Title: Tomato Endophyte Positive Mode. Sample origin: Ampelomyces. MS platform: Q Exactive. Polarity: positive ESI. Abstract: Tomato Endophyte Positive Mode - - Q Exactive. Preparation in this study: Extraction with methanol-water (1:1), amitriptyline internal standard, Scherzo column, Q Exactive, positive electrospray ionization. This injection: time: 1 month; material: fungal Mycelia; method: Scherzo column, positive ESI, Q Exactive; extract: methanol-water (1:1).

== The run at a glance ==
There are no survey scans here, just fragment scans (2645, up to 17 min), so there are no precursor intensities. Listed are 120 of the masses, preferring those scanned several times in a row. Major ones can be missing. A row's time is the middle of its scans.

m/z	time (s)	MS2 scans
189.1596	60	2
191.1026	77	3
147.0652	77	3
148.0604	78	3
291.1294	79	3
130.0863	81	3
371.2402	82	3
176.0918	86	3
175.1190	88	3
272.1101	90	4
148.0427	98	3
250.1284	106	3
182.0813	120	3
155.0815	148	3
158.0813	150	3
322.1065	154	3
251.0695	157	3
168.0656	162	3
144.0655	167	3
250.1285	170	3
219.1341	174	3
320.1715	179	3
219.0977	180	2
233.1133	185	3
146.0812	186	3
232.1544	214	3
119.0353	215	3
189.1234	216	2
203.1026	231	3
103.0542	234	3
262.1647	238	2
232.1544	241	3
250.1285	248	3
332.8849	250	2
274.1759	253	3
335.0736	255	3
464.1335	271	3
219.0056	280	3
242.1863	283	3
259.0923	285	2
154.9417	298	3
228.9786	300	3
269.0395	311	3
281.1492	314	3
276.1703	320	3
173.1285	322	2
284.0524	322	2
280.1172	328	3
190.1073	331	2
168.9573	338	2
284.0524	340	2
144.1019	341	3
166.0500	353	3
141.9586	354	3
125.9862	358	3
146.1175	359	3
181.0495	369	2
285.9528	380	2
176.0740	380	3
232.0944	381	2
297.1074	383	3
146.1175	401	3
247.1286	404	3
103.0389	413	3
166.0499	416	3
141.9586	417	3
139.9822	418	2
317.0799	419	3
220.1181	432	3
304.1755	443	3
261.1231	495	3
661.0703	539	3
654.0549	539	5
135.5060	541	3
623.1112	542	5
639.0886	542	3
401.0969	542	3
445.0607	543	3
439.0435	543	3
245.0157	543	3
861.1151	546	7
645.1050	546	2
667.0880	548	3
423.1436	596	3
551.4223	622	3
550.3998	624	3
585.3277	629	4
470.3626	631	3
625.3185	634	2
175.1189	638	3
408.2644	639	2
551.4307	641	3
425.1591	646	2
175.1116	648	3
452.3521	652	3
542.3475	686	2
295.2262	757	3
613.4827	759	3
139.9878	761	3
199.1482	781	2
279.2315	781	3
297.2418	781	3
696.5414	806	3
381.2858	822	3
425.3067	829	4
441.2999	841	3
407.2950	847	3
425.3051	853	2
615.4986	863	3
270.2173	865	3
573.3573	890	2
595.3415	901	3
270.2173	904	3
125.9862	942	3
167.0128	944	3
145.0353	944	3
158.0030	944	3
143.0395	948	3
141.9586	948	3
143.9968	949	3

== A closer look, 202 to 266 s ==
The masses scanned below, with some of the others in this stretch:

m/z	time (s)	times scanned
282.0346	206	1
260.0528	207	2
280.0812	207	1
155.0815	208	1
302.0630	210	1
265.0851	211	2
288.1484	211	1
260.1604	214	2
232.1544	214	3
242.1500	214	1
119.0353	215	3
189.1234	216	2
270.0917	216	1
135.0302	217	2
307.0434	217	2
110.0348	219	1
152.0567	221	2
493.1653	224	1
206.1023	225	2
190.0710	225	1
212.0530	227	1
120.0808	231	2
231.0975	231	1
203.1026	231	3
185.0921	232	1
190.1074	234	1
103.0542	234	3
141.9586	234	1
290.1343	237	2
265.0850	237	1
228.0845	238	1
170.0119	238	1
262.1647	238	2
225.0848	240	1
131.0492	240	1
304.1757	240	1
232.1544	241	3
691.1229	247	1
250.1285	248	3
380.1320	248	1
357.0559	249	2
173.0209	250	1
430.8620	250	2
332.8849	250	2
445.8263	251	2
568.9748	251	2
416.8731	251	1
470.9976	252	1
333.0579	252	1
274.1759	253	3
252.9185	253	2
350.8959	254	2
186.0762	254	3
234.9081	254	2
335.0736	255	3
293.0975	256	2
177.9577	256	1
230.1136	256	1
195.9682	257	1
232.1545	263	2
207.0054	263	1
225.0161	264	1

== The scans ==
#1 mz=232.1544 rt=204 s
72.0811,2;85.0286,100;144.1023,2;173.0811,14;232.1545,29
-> CAR 4:0, C11H21NO4, [M+H]+; acylcarnitine by its class-specific fragments.
Peaks:
m/z 232.1545 C11H22NO4+ (precursor)
m/z 173.0811 C8H13O4+ loss of C3H9N
m/z 85.0286 C4H5O2+ loss of C7H17NO2

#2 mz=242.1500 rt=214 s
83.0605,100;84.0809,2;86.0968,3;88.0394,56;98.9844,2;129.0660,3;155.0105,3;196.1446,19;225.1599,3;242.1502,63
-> Composition C11H20N3O3+; not identified further. Likely class: Carboxylic acids and derivatives.
Peaks:
m/z 242.1502 C11H20N3O3+ (precursor)
m/z 196.1446 C10H18N3O+ loss of CH2O2
m/z 88.0394 C3H6NO2+ loss of C8H14N2O
m/z 83.0605 C4H7N2+ loss of C7H13NO3

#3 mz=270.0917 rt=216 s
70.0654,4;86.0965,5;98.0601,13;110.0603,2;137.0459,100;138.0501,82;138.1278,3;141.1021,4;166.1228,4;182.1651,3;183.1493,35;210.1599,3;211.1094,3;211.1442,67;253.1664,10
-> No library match. No confident formula. Neutral losses: C5H8O4 to 138.0501. By mass alone: 98.0601 C5H8NO+.

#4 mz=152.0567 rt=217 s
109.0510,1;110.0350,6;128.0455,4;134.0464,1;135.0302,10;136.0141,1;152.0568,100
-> guanine, C5H5N5O, [M+H]+, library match (level 2). SMILES c12nc[nH]c1c(=O)nc(N)[nH]2. Belongs to Imidazopyrimidines.
Peaks:
m/z 152.0568 C5H6N5O+ (precursor)
m/z 135.0302 C5H3N4O+ loss of NH3
m/z 134.0464 C5H4N5+ loss of H2O
m/z 110.0350 C4H4N3O+ loss of CH2N2
m/z 109.0510 C4H5N4+ loss of HNCO

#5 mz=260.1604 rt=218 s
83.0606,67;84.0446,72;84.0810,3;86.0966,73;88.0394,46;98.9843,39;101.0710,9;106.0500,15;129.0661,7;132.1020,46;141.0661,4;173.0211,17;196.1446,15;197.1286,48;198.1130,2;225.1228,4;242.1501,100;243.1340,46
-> Ion C11H22N3O4+, likely [M+H]+ of C11H21N3O4; structure open. Likely class: Carboxylic acids and derivatives.
Peaks:
m/z 243.1340 C11H19N2O4+ loss of NH3
m/z 242.1501 C11H20N3O3+ loss of H2O
m/z 197.1286 C10H17N2O2+ loss of CH5NO2
m/z 196.1446 C10H18N3O+ loss of CH2O2 + H2O
m/z 141.0661 C6H9N2O2+ loss of C5H13NO2
m/z 132.1020 C6H14NO2+ loss of C5H8N2O2
m/z 129.0661 C5H9N2O2+ loss of C6H13NO2
m/z 106.0500 C3H8NO3+ loss of C8H14N2O
m/z 101.0710 C4H9N2O+ loss of C7H13NO3
m/z 88.0394 C3H6NO2+ loss of C8H16N2O2
m/z 86.0966 C5H12N+ loss of C6H10N2O4
m/z 84.0446 C4H6NO+ loss of C7H16N2O3
m/z 83.0606 C4H7N2+ loss of C7H15NO4
Ranked candidates for C11H21N3O4 [M+H]+:
Gln-Ile, CCC(C)C(NC(=O)C(N)CCC(N)=O)C(=O)O, p=0.10
Gln-Leu, CC(C)CC(NC(=O)C(N)CCC(N)=O)C(=O)O, p=0.06
none of these, p=0.84

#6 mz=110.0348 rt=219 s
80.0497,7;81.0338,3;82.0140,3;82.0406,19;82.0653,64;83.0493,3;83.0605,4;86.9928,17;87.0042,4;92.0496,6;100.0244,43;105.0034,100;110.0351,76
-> Composition C4H4N3O+; not identified further. May be an in-source fragment.

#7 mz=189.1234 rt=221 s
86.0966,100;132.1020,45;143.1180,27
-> Ion C8H17N2O3+, likely [M+H]+ of C8H16N2O3; structure open. Likely class: Carboxylic acids and derivatives.
Peaks:
m/z 143.1180 C7H15N2O+ loss of CH2O2
m/z 132.1020 C6H14NO2+ loss of C2H3NO
m/z 86.0966 C5H12N+ loss of C3H5NO3
Ranked candidates for C8H16N2O3 [M+H]+:
Gly-Ile, CCC(C)C(NC(=O)CN)C(=O)O, p=0.16
Gly-Leu, CC(C)CC(NC(=O)CN)C(=O)O, p=0.12
none of these, p=0.72

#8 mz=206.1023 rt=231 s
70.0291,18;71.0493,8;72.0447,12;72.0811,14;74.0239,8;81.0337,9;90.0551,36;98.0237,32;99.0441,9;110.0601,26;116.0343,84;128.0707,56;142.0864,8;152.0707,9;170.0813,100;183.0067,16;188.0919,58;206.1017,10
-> Ion C8H16NO5+, likely [M+H]+ of C8H15NO5; structure open. Likely class: Carboxylic acids and derivatives.
Peaks:
m/z 206.1017 C8H16NO5+ (precursor)
m/z 188.0919 C8H14NO4+ loss of H2O
m/z 170.0813 C8H12NO3+ loss of 2 H2O
m/z 152.0707 C8H10NO2+ loss of 3 H2O
m/z 142.0864 C7H12NO2+ loss of CH2O2 + H2O
m/z 128.0707 C6H10NO2+ loss of C2H6O3
m/z 116.0343 C4H6NO3+ loss of C4H10O2
m/z 110.0601 C6H8NO+
m/z 99.0441 C5H7O2+ loss of C3H9NO3
m/z 98.0237 C4H4NO2+
m/z 90.0551 C3H8NO2+ loss of C5H8O3
m/z 81.0337 C5H5O+
m/z 74.0239 C2H4NO2+ loss of C6H12O3
m/z 72.0811 C4H10N+ loss of C4H6O5
m/z 72.0447 C3H6NO+ loss of C5H10O4
m/z 71.0493 C4H7O+ loss of C4H9NO4
m/z 70.0291 C3H4NO+ loss of C5H12O4
Ranked candidates for C8H15NO5 [M+H]+:
3-[(2,3-dihydroxy-3-methylbutanoyl)amino]propanoic acid, CC(C)(O)C(O)C(=O)NCCC(=O)O, p=0.06
3-[(2,4-dihydroxy-3-methylbutanoyl)amino]propanoic acid, CC(CO)C(O)C(=O)NCCC(=O)O, p=0.05
none of these, p=0.89

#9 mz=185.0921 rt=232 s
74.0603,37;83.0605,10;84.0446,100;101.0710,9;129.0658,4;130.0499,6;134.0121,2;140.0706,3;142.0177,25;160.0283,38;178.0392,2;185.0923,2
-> Composition C8H13N2O3+; not identified further. Likely class: Carboxylic acids and derivatives. May be an in-source fragment.
Peaks:
m/z 185.0923 C8H13N2O3+ (precursor)
m/z 130.0499 C5H8NO3+ loss of C3H5N
m/z 129.0658 C5H9N2O2+ loss of C3H4O
m/z 101.0710 C4H9N2O+ loss of C4H4O2
m/z 84.0446 C4H6NO+ loss of C4H7NO2
m/z 83.0605 C4H7N2+ loss of C4H6O3
m/z 74.0603 C3H8NO+ loss of C5H5NO2

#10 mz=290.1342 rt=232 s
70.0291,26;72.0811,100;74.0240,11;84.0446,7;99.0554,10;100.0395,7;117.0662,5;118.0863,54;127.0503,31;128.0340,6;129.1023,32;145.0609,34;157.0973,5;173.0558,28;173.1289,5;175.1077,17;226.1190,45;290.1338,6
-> Ion C11H20N3O6+, likely [M+H]+ of C11H19N3O6; structure open.
Peaks:
m/z 290.1338 C11H20N3O6+ (precursor)
m/z 226.1190 C10H16N3O3+ loss of CH2O2 + H2O
m/z 175.1077 C7H15N2O3+ loss of C4H5NO3
m/z 173.1289 C8H17N2O2+ loss of C3H3NO4
m/z 173.0558 C6H9N2O4+ loss of C5H11NO2
m/z 157.0973 C7H13N2O2+ loss of C4H7NO4
m/z 145.0609 C5H9N2O3+ loss of C6H11NO3
m/z 129.1023 C6H13N2O+ loss of C5H7NO5
m/z 128.0340 C5H6NO3+ loss of C6H14N2O3
m/z 127.0503 C5H7N2O2+ loss of C6H13NO4
m/z 118.0863 C5H12NO2+ loss of C6H8N2O4
m/z 117.0662 C4H9N2O2+ loss of C7H11NO4
m/z 100.0395 C4H6NO2+ loss of C7H14N2O4
m/z 99.0554 C4H7N2O+ loss of C7H13NO5
m/z 84.0446 C4H6NO+
m/z 74.0240 C2H4NO2+
m/z 72.0811 C4H10N+
m/z 70.0291 C3H4NO+
Ranked candidates for C11H19N3O6 [M+H]+:
Asp-Gly-Val, CC(C)C(NC(=O)CNC(=O)C(N)CC(=O)O)C(=O)O, p=0.14
CC(C)C(NC(=O)CNC(=O)CC(N)C(=O)O)C(=O)O (in silico), p=0.04
none of these, p=0.82

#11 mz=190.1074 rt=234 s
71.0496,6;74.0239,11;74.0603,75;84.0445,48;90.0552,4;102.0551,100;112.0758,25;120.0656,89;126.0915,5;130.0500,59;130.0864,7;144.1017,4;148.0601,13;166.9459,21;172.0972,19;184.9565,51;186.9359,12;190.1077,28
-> Level 3: related to the [M+H]+ ion of 3-hydroxybutyroyl homoserine, CC(O)CC(=O)NC(CCO)C(=O)O, with -O (-15.9949 Da). (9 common, 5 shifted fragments) That gives C8H15NO4 ([M+H]+). The formula is firmer than the structure.
Peaks:
m/z 190.1077 C8H16NO4+ (precursor)
m/z 172.0972 C8H14NO3+ loss of H2O
m/z 144.1017 C7H14NO2+ loss of CH2O2
m/z 130.0864 C6H12NO2+ loss of C2H4O2
m/z 130.0500 C5H8NO3+ loss of C3H8O
m/z 126.0915 C7H12NO+ loss of CH2O2 + H2O
m/z 120.0656 C4H10NO3+ loss of C4H6O
m/z 102.0551 C4H8NO2+ loss of C4H8O2
m/z 84.0445 C4H6NO+ loss of C4H10O3
m/z 74.0603 C3H8NO+ loss of C5H8O3
m/z 74.0239 C2H4NO2+ loss of C6H12O2
m/z 71.0496 C4H7O+ loss of C4H9NO3

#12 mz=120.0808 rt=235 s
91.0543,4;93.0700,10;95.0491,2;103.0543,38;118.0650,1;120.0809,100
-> Composition C8H10N+; not identified further. May be an in-source fragment.
Peaks:
m/z 120.0809 C8H10N+ (precursor)
m/z 103.0543 C8H7+ loss of NH3
m/z 93.0700 C7H9+ loss of HCN
m/z 91.0543 C7H7+ loss of CH3N

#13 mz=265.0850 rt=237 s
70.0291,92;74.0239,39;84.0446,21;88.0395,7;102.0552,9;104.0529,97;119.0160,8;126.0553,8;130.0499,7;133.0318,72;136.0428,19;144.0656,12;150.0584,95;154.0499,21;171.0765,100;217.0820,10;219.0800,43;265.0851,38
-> Ion C9H17N2O5S+, likely [M+H]+ of C9H16N2O5S; structure open.
Peaks:
m/z 265.0851 C9H17N2O5S+ (precursor)
m/z 219.0800 C8H15N2O3S+ loss of CH2O2
m/z 217.0820 C8H13N2O5+ loss of CH4S
m/z 171.0765 C7H11N2O3+ loss of C2H6O2S
m/z 154.0499 C7H8NO3+
m/z 150.0584 C5H12NO2S+ loss of C4H5NO3
m/z 144.0656 C6H10NO3+ loss of C3H7NO2S
m/z 136.0428 C4H10NO2S+ loss of C5H7NO3
m/z 133.0318 C5H9O2S+ loss of C4H8N2O3
m/z 130.0499 C5H8NO3+ loss of C4H9NO2S
m/z 126.0553 C6H8NO2+ loss of C3H9NO3S
m/z 119.0160 C4H7O2S+ loss of C5H10N2O3
m/z 104.0529 C4H10NS+ loss of C5H7NO5
m/z 102.0552 C4H8NO2+ loss of C5H9NO3S
m/z 88.0395 C3H6NO2+ loss of C6H11NO3S
m/z 84.0446 C4H6NO+ loss of C5H11NO4S
m/z 74.0239 C2H4NO2+ loss of C7H13NO3S
m/z 70.0291 C3H4NO+ loss of C6H13NO4S
Ranked candidates for C9H16N2O5S [M+H]+:
CSCCC(NC(=O)CC(N)C(=O)O)C(=O)O, p=0.44
Asp-Met, CSCCC(NC(=O)C(N)CC(=O)O)C(=O)O, p=0.04
none of these, p=0.52

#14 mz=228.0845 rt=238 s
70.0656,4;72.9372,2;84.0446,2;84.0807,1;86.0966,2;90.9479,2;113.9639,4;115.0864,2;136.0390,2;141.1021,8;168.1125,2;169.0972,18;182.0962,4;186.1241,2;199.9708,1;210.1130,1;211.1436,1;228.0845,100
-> Ion formula probably C8H15NNaO5+. Another ion of the same compound would help confirm this.

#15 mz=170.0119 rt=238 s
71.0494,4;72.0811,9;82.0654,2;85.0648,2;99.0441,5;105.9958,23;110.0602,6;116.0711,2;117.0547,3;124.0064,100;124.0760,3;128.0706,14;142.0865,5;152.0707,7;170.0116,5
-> Ion C3H8NO5S+, likely [M+H]+ of C3H7NO5S; structure open. Likely class: Carboxylic acids and derivatives.
Peaks:
m/z 170.0116 C3H8NO5S+ (precursor)
m/z 124.0064 C2H6NO3S+ loss of CH2O2
m/z 105.9958 C2H4NO2S+ loss of CH2O2 + H2O
Ranked candidates for C3H7NO5S [M+H]+:
cysteic acid, NC(CS(=O)(=O)O)C(=O)O, p=0.33
none of these, p=0.67

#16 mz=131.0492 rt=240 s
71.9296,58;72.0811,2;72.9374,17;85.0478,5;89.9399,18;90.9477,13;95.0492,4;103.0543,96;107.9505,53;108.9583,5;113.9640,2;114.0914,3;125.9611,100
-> Tentatively Cinnamic acid, O=C(O)C=Cc1ccccc1 (C9H8O2, [M+H-H2O]+). Some main peaks are unassigned, so the spectrum may be mixed.

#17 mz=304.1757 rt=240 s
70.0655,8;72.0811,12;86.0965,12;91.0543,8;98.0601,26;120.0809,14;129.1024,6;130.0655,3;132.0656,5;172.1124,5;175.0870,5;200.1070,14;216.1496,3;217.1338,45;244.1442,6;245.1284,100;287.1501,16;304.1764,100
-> Tentatively N=C(N)NCCCC1NC(=O)C(Cc2ccccc2)NC1=O or a related isomer (C15H21N5O2, [M+H]+). Likely class: Carboxylic acids and derivatives.
Peaks:
m/z 304.1764 C15H22N5O2+ (precursor)
m/z 287.1501 C15H19N4O2+ loss of NH3
m/z 245.1284 C14H17N2O2+ loss of CH5N3
m/z 244.1442 C14H18N3O+ loss of CH4N2O
m/z 217.1338 C13H17N2O+ loss of C2H5N3O
m/z 200.1070 C13H14NO+ loss of C2H8N4O
m/z 175.0870 C10H11N2O+ loss of C5H11N3O
m/z 172.1124 C12H14N+ loss of C3H8N4O2
m/z 129.1024 C6H13N2O+ loss of C9H9N3O
m/z 120.0809 C8H10N+ loss of C7H12N4O2
m/z 98.0601 C5H8NO+
m/z 91.0543 C7H7+
m/z 86.0965 C5H12N+
m/z 72.0811 C4H10N+
m/z 70.0655 C4H8N+
Ranked candidates for C15H21N5O2 [M+H]+:
N=C(N)NCCCC1NC(=O)C(Cc2ccccc2)NC1=O, p=0.43
none of these, p=0.57

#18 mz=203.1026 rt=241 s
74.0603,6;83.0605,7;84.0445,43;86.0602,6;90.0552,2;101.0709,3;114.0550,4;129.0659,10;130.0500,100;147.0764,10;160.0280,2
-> Composition C8H15N2O4+; not identified further. Likely class: Carboxylic acids and derivatives.
Peaks:
m/z 147.0764 C5H11N2O3+ loss of C3H4O
m/z 130.0500 C5H8NO3+ loss of C3H7NO
m/z 129.0659 C5H9N2O2+ loss of C3H6O2
m/z 86.0602 C4H8NO+ loss of C4H7NO3
m/z 84.0445 C4H6NO+ loss of C4H9NO3
m/z 83.0605 C4H7N2+ loss of C4H8O4
m/z 74.0603 C3H8NO+ loss of C5H7NO3

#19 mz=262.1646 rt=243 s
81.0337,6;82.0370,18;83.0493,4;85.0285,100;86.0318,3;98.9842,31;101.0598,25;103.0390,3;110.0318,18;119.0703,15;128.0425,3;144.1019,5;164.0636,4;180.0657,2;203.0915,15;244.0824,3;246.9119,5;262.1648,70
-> Fragments are those of a acylcarnitine. Mass fits CAR 5:0;O, C12H23NO5, as [M+H]+.
Peaks:
m/z 262.1648 C12H24NO5+ (precursor)
m/z 203.0915 C9H15O5+ loss of C3H9N
m/z 144.1019 C7H14NO2+ loss of C5H10O3
m/z 119.0703 C5H11O3+ loss of C7H13NO2
m/z 101.0598 C5H9O2+ loss of C7H15NO3
m/z 85.0285 C4H5O2+ loss of C8H19NO3
m/z 81.0337 C5H5O+

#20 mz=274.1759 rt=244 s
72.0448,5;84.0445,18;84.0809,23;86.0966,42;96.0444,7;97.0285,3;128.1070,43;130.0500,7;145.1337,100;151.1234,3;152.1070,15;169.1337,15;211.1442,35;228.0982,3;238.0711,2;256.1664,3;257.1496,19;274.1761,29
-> Ion C12H24N3O4+, likely [M+H]+ of C12H23N3O4; structure open. Likely class: Carboxylic acids and derivatives.
Peaks:
m/z 274.1761 C12H24N3O4+ (precursor)
m/z 257.1496 C12H21N2O4+ loss of NH3
m/z 211.1442 C11H19N2O2+ loss of CH5NO2
m/z 169.1337 C9H17N2O+ loss of C3H7NO3
m/z 152.1070 C9H14NO+ loss of C3H10N2O3
m/z 145.1337 C7H17N2O+ loss of C5H7NO3
m/z 130.0500 C5H8NO3+ loss of C7H16N2O
m/z 128.1070 C7H14NO+ loss of C5H10N2O3
m/z 96.0444 C5H6NO+ loss of C7H18N2O3
m/z 86.0966 C5H12N+ loss of C7H12N2O4
m/z 84.0809 C5H10N+ loss of C7H14N2O4
m/z 84.0445 C4H6NO+ loss of C8H18N2O3
m/z 72.0448 C3H6NO+
Ranked candidates for C12H23N3O4 [M+H]+:
CC(=O)NCCCCCNC(=O)CCC(N)C(=O)O (in silico), p=0.17
none of these, p=0.83

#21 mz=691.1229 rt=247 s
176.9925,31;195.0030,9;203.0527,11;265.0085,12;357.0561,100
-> Ion C18H38NaO22P2+, likely [2M+Na]+ of C9H19O11P; structure open. Another ion of the same compound would help confirm this.
Peaks:
m/z 357.0561 C9H19NaO11P+
m/z 265.0085 C6H11NaO8P+
m/z 203.0527 C6H12NaO6+
m/z 195.0030 C3H9NaO6P+
m/z 176.9925 C3H7NaO5P+

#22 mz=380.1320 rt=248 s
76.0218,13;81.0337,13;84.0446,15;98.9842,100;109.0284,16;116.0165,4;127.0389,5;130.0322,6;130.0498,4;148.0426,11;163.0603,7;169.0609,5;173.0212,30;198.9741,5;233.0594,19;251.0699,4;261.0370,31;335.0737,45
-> Ion formula probably C11H27NO11P+.
Peaks:
m/z 335.0737 C9H20O11P+ loss of C2H7N
m/z 261.0370 C6H14O9P+ loss of C5H13NO2
m/z 173.0212 C3H10O6P+
m/z 163.0603 C6H11O5+
m/z 127.0389 C6H7O3+
m/z 109.0284 C6H5O2+
m/z 98.9842 H4O4P+
m/z 81.0337 C5H5O+

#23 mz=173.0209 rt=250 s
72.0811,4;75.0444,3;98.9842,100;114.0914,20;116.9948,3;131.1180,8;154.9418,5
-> Ion C3H10O6P+, likely [M+H]+ of C3H9O6P; structure open.
Peaks:
m/z 98.9842 H4O4P+ loss of C3H6O2
Ranked candidates for C3H9O6P [M+H]+:
Glycerol 3-phosphate, O=P(O)(O)OCC(O)CO, p=0.13
Glycerol 2-phosphate, O=P(O)(O)OC(CO)CO, p=0.13
1,1-dihydroxypropan-2-yl dihydrogen phosphate, CC(OP(=O)(O)O)C(O)O, p=0.04
1,2-dihydroxypropyl dihydrogen phosphate, CC(O)C(O)OP(=O)(O)O, p=0.04
none of these, p=0.66

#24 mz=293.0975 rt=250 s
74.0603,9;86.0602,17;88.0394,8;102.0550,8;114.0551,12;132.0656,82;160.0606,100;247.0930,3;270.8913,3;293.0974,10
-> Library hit: EDTA; C10H16N2O8; [M+H]+; O=C(O)CN(CCN(CC(=O)O)CC(=O)O)CC(=O)O. Compound class: Organic acids and derivatives / Carboxylic acids and derivatives.
Peaks:
m/z 293.0974 C10H17N2O8+ (precursor)
m/z 247.0930 C9H15N2O6+ loss of CH2O2
m/z 160.0606 C6H10NO4+ (*CCN(CC(=O)O)CC(=O)O)
m/z 132.0656 C5H10NO3+ loss of C5H7NO5
m/z 114.0551 C5H8NO2+ loss of C5H9NO6
m/z 102.0550 C4H8NO2+ loss of C6H9NO6
m/z 88.0394 C3H6NO2+
m/z 86.0602 C4H8NO+
m/z 74.0603 C3H8NO+

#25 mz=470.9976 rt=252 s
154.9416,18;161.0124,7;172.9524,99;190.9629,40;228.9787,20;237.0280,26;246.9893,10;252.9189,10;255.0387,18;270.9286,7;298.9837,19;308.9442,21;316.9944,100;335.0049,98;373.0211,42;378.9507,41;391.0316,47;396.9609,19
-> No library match. No confident formula. Neutral losses: HPO3 to 391.0316, H3PO4 to 373.0211, C6H10O5 to 308.9442.

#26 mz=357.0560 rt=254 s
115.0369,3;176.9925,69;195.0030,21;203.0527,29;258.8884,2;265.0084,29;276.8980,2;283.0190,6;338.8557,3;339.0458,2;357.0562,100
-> Elutes with scan 21, and the two masses fit one molecule, C9H19O11P, as [2M+Na]+ there and [M+Na]+ here. That would make the ion C9H19NaO11P+.
Peaks:
m/z 357.0562 C9H19NaO11P+ (precursor)
m/z 283.0190 C6H13NaO9P+ loss of C3H6O2
m/z 265.0084 C6H11NaO8P+ loss of C3H8O3
m/z 203.0527 C6H12NaO6+ loss of C3H7O5P
m/z 195.0030 C3H9NaO6P+ loss of C6H10O5
m/z 176.9925 C3H7NaO5P+ loss of C6H12O6
m/z 115.0369 C3H8NaO3+
Ranked candidates for C9H19O11P [M+Na]+:
Glycerylphosphoinositol, O=P(O)(OCC(O)CO)OC1C(O)C(O)C(O)C(O)C1O, p=0.40
O=P(O)(OC(CO)CO)OC1C(O)C(O)C(O)C(O)C1O (in silico), p=0.05
O=P(O)(OCC(O)CO)OC1OC(CO)C(O)C(O)C1O, p=0.04
none of these, p=0.51

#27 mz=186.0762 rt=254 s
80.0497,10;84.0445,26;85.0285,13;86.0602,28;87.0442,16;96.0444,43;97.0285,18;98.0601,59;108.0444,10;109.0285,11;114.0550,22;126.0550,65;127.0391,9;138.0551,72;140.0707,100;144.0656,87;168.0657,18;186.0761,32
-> Composition C8H12NO4+; not identified further. A better scan would help confirm this.
Peaks:
m/z 186.0761 C8H12NO4+ (precursor)
m/z 168.0657 C8H10NO3+ loss of H2O
m/z 144.0656 C6H10NO3+ loss of C2H2O
m/z 140.0707 C7H10NO2+ loss of CH2O2
m/z 138.0551 C7H8NO2+ loss of CH4O2
m/z 127.0391 C6H7O3+ loss of C2H5NO
m/z 126.0550 C6H8NO2+ loss of C2H4O2
m/z 114.0550 C5H8NO2+ loss of C3H4O2
m/z 109.0285 C6H5O2+ loss of C2H7NO2
m/z 108.0444 C6H6NO+ loss of C2H6O3
m/z 98.0601 C5H8NO+ loss of C3H4O3
m/z 97.0285 C5H5O2+ loss of C3H7NO2
m/z 96.0444 C5H6NO+ loss of C3H6O3
m/z 87.0442 C4H7O2+ loss of C4H5NO2
m/z 86.0602 C4H8NO+ loss of C4H4O3
m/z 85.0285 C4H5O2+ loss of C4H7NO2
m/z 84.0445 C4H6NO+ loss of C4H6O3
m/z 80.0497 C5H6N+ loss of C3H6O4

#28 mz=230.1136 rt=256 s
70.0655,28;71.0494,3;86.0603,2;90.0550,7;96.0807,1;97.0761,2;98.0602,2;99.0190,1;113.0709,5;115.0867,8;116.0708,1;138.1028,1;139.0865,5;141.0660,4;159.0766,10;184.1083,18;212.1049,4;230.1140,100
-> Composition C9H16N3O4+; not identified further. Likely class: Carboxylic acids and derivatives.
Peaks:
m/z 230.1140 C9H16N3O4+ (precursor)
m/z 184.1083 C8H14N3O2+ loss of CH2O2
m/z 159.0766 C6H11N2O3+ loss of C3H5NO
m/z 141.0660 C6H9N2O2+ loss of C3H7NO2
m/z 139.0865 C7H11N2O+ loss of C2H5NO3
m/z 116.0708 C5H10NO2+ loss of C4H6N2O2
m/z 115.0867 C5H11N2O+ loss of C4H5NO3
m/z 113.0709 C5H9N2O+ loss of C4H7NO3
m/z 99.0190 C3H3N2O2+ loss of C6H13NO2
m/z 98.0602 C5H8NO+ loss of C4H8N2O3
m/z 97.0761 C5H9N2+ loss of C4H7NO4
m/z 96.0807 C6H10N+ loss of C3H6N2O4
m/z 90.0550 C3H8NO2+ loss of C6H8N2O2
m/z 86.0603 C4H8NO+ loss of C5H8N2O3
m/z 71.0494 C4H7O+ loss of C5H9N3O3
m/z 70.0655 C4H8N+ loss of C5H8N2O4

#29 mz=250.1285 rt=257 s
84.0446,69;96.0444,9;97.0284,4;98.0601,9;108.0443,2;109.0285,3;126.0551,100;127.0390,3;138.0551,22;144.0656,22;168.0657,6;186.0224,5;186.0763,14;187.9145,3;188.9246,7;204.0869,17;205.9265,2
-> Tentatively CCOC1OC(CO)C(O)C(O)C1NC(C)=O or a related isomer (C10H19NO6, [M+H]+). Likely class: Organooxygen compounds.
Peaks:
m/z 204.0869 C8H14NO5+ loss of C2H6O
m/z 186.0763 C8H12NO4+
m/z 168.0657 C8H10NO3+
m/z 144.0656 C6H10NO3+ loss of C4H10O3
m/z 138.0551 C7H8NO2+
m/z 126.0551 C6H8NO2+
m/z 98.0601 C5H8NO+ loss of C5H12O5
m/z 96.0444 C5H6NO+
m/z 84.0446 C4H6NO+ loss of C6H14O5
Ranked candidates for C10H19NO6 [M+H]+:
CCOC1OC(CO)C(O)C(O)C1NC(C)=O, p=0.41
none of these, p=0.59

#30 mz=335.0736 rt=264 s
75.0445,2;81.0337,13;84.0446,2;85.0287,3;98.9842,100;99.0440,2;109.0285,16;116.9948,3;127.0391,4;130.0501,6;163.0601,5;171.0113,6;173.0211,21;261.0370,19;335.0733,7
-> Ion C9H20O11P+, likely [M+H]+ of C9H19O11P; structure open. Likely class: Glycerophospholipids.
Peaks:
m/z 335.0733 C9H20O11P+ (precursor)
m/z 261.0370 C6H14O9P+ loss of C3H6O2
m/z 173.0211 C3H10O6P+ loss of C6H10O5
m/z 163.0601 C6H11O5+ loss of C3H9O6P
m/z 109.0285 C6H5O2+
m/z 98.9842 H4O4P+
m/z 81.0337 C5H5O+
Ranked candidates for C9H19O11P [M+H]+:
Glycerylphosphoinositol, O=P(O)(OCC(O)CO)OC1C(O)C(O)C(O)C(O)C1O, p=0.39
O=P(O)(OCC(O)CO)OC1OC(CO)C(O)C(O)C1O, p=0.04
O=P(O)(OC(CO)CO)OC1C(O)C(O)C(O)C(O)C1O (in silico), p=0.03
none of these, p=0.54

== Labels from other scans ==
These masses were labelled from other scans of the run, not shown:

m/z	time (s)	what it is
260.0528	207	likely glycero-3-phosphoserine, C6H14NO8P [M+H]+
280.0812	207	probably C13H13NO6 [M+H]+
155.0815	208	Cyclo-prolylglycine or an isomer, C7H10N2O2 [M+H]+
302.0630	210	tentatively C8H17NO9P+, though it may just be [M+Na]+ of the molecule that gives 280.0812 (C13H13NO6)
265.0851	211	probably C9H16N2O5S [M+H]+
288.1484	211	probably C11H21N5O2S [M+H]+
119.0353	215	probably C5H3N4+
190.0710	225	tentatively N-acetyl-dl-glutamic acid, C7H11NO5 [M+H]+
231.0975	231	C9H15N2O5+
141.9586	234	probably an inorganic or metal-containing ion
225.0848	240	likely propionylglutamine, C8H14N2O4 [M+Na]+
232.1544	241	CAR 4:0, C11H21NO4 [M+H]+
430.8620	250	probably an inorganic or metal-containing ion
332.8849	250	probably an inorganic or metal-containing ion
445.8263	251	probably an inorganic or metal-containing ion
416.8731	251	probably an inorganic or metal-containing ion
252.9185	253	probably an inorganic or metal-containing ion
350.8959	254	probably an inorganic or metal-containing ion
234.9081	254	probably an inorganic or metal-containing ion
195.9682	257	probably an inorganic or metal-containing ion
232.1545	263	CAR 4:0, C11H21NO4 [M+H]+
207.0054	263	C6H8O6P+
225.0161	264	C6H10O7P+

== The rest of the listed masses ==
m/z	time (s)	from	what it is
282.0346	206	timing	probably [M+Na]+ of the molecule that gives 260.0528 (likely glycero-3-phosphoserine)
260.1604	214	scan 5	probably C11H21N3O4 [M+H]+
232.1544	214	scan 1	CAR 4:0, C11H21NO4 [M+H]+
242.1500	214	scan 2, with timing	probably [M+H-H2O]+ of the molecule that gives 260.1604 (C11H21N3O4)
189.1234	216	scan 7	probably C8H16N2O3 [M+H]+
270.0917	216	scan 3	unlabelled
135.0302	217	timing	probably [M+H-NH3]+ of the molecule that gives 152.0567 (putatively guanine)
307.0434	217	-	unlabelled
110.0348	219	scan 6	probably C4H4N3O+
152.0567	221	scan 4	putatively guanine, C5H5N5O [M+H]+
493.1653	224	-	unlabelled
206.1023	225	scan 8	probably C8H15NO5 [M+H]+
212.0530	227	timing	probably [M+Na]+ of the molecule that gives 190.0710 (tentatively N-acetyl-dl-glutamic acid)
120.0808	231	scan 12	C8H10N+
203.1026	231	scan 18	C8H15N2O4+
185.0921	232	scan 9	C8H13N2O3+
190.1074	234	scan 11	probably C8H15NO4 [M+H]+
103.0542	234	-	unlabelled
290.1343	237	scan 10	probably C11H19N3O6 [M+H]+
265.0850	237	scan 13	probably C9H16N2O5S [M+H]+
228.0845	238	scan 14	tentatively C8H15NNaO5+
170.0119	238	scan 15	probably C3H7NO5S [M+H]+
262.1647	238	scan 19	CAR 5:0;O, C12H23NO5 [M+H]+
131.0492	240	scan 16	tentatively Cinnamic acid, C9H8O2 [M+H-H2O]+ (the spectrum may be mixed)
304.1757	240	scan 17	tentatively N=C(N)NCCCC1NC(=O)C(Cc2ccccc2)NC1=O or an isomer, C15H21N5O2 [M+H]+
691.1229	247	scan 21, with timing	probably [2M+Na]+ of the molecule that gives 357.0559 (C9H19O11P)
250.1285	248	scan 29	tentatively CCOC1OC(CO)C(O)C(O)C1NC(C)=O or an isomer, C10H19NO6 [M+H]+
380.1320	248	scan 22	tentatively C11H27NO11P+
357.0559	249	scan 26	probably C9H19O11P [M+Na]+
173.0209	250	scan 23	probably C3H9O6P [M+H]+
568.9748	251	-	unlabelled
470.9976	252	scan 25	unlabelled
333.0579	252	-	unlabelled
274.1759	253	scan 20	probably C12H23N3O4 [M+H]+
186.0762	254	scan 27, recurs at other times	probably C8H12NO4+ (perhaps background, or a peak's tail)
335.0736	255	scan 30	probably C9H19O11P [M+H]+
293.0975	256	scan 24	putatively EDTA, C10H16N2O8 [M+H]+, usually a lab contaminant
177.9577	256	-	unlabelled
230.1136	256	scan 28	C9H16N3O4+

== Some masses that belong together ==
- At 207 s, 2 masses probably come from one molecule, likely glycero-3-phosphoserine (C6H14NO8P): 260.0528 [M+H]+ and 282.0346 [M+Na]+.
- At 214 s, 2 masses probably come from one molecule, C11H21N3O4: 260.1604 [M+H]+ and 242.1500 [M+H-H2O]+.
- At 221 s, 2 masses probably come from one molecule, putatively guanine (C5H5N5O): 152.0567 [M+H]+ and 135.0302 [M+H-NH3]+.
- At 225 s, 2 masses probably come from one molecule, tentatively N-acetyl-dl-glutamic acid (C7H11NO5): 190.0710 [M+H]+ and 212.0530 [M+Na]+.
- At 249 s, 2 masses probably come from one molecule, C9H19O11P: 357.0559 [M+Na]+ and 691.1229 [2M+Na]+.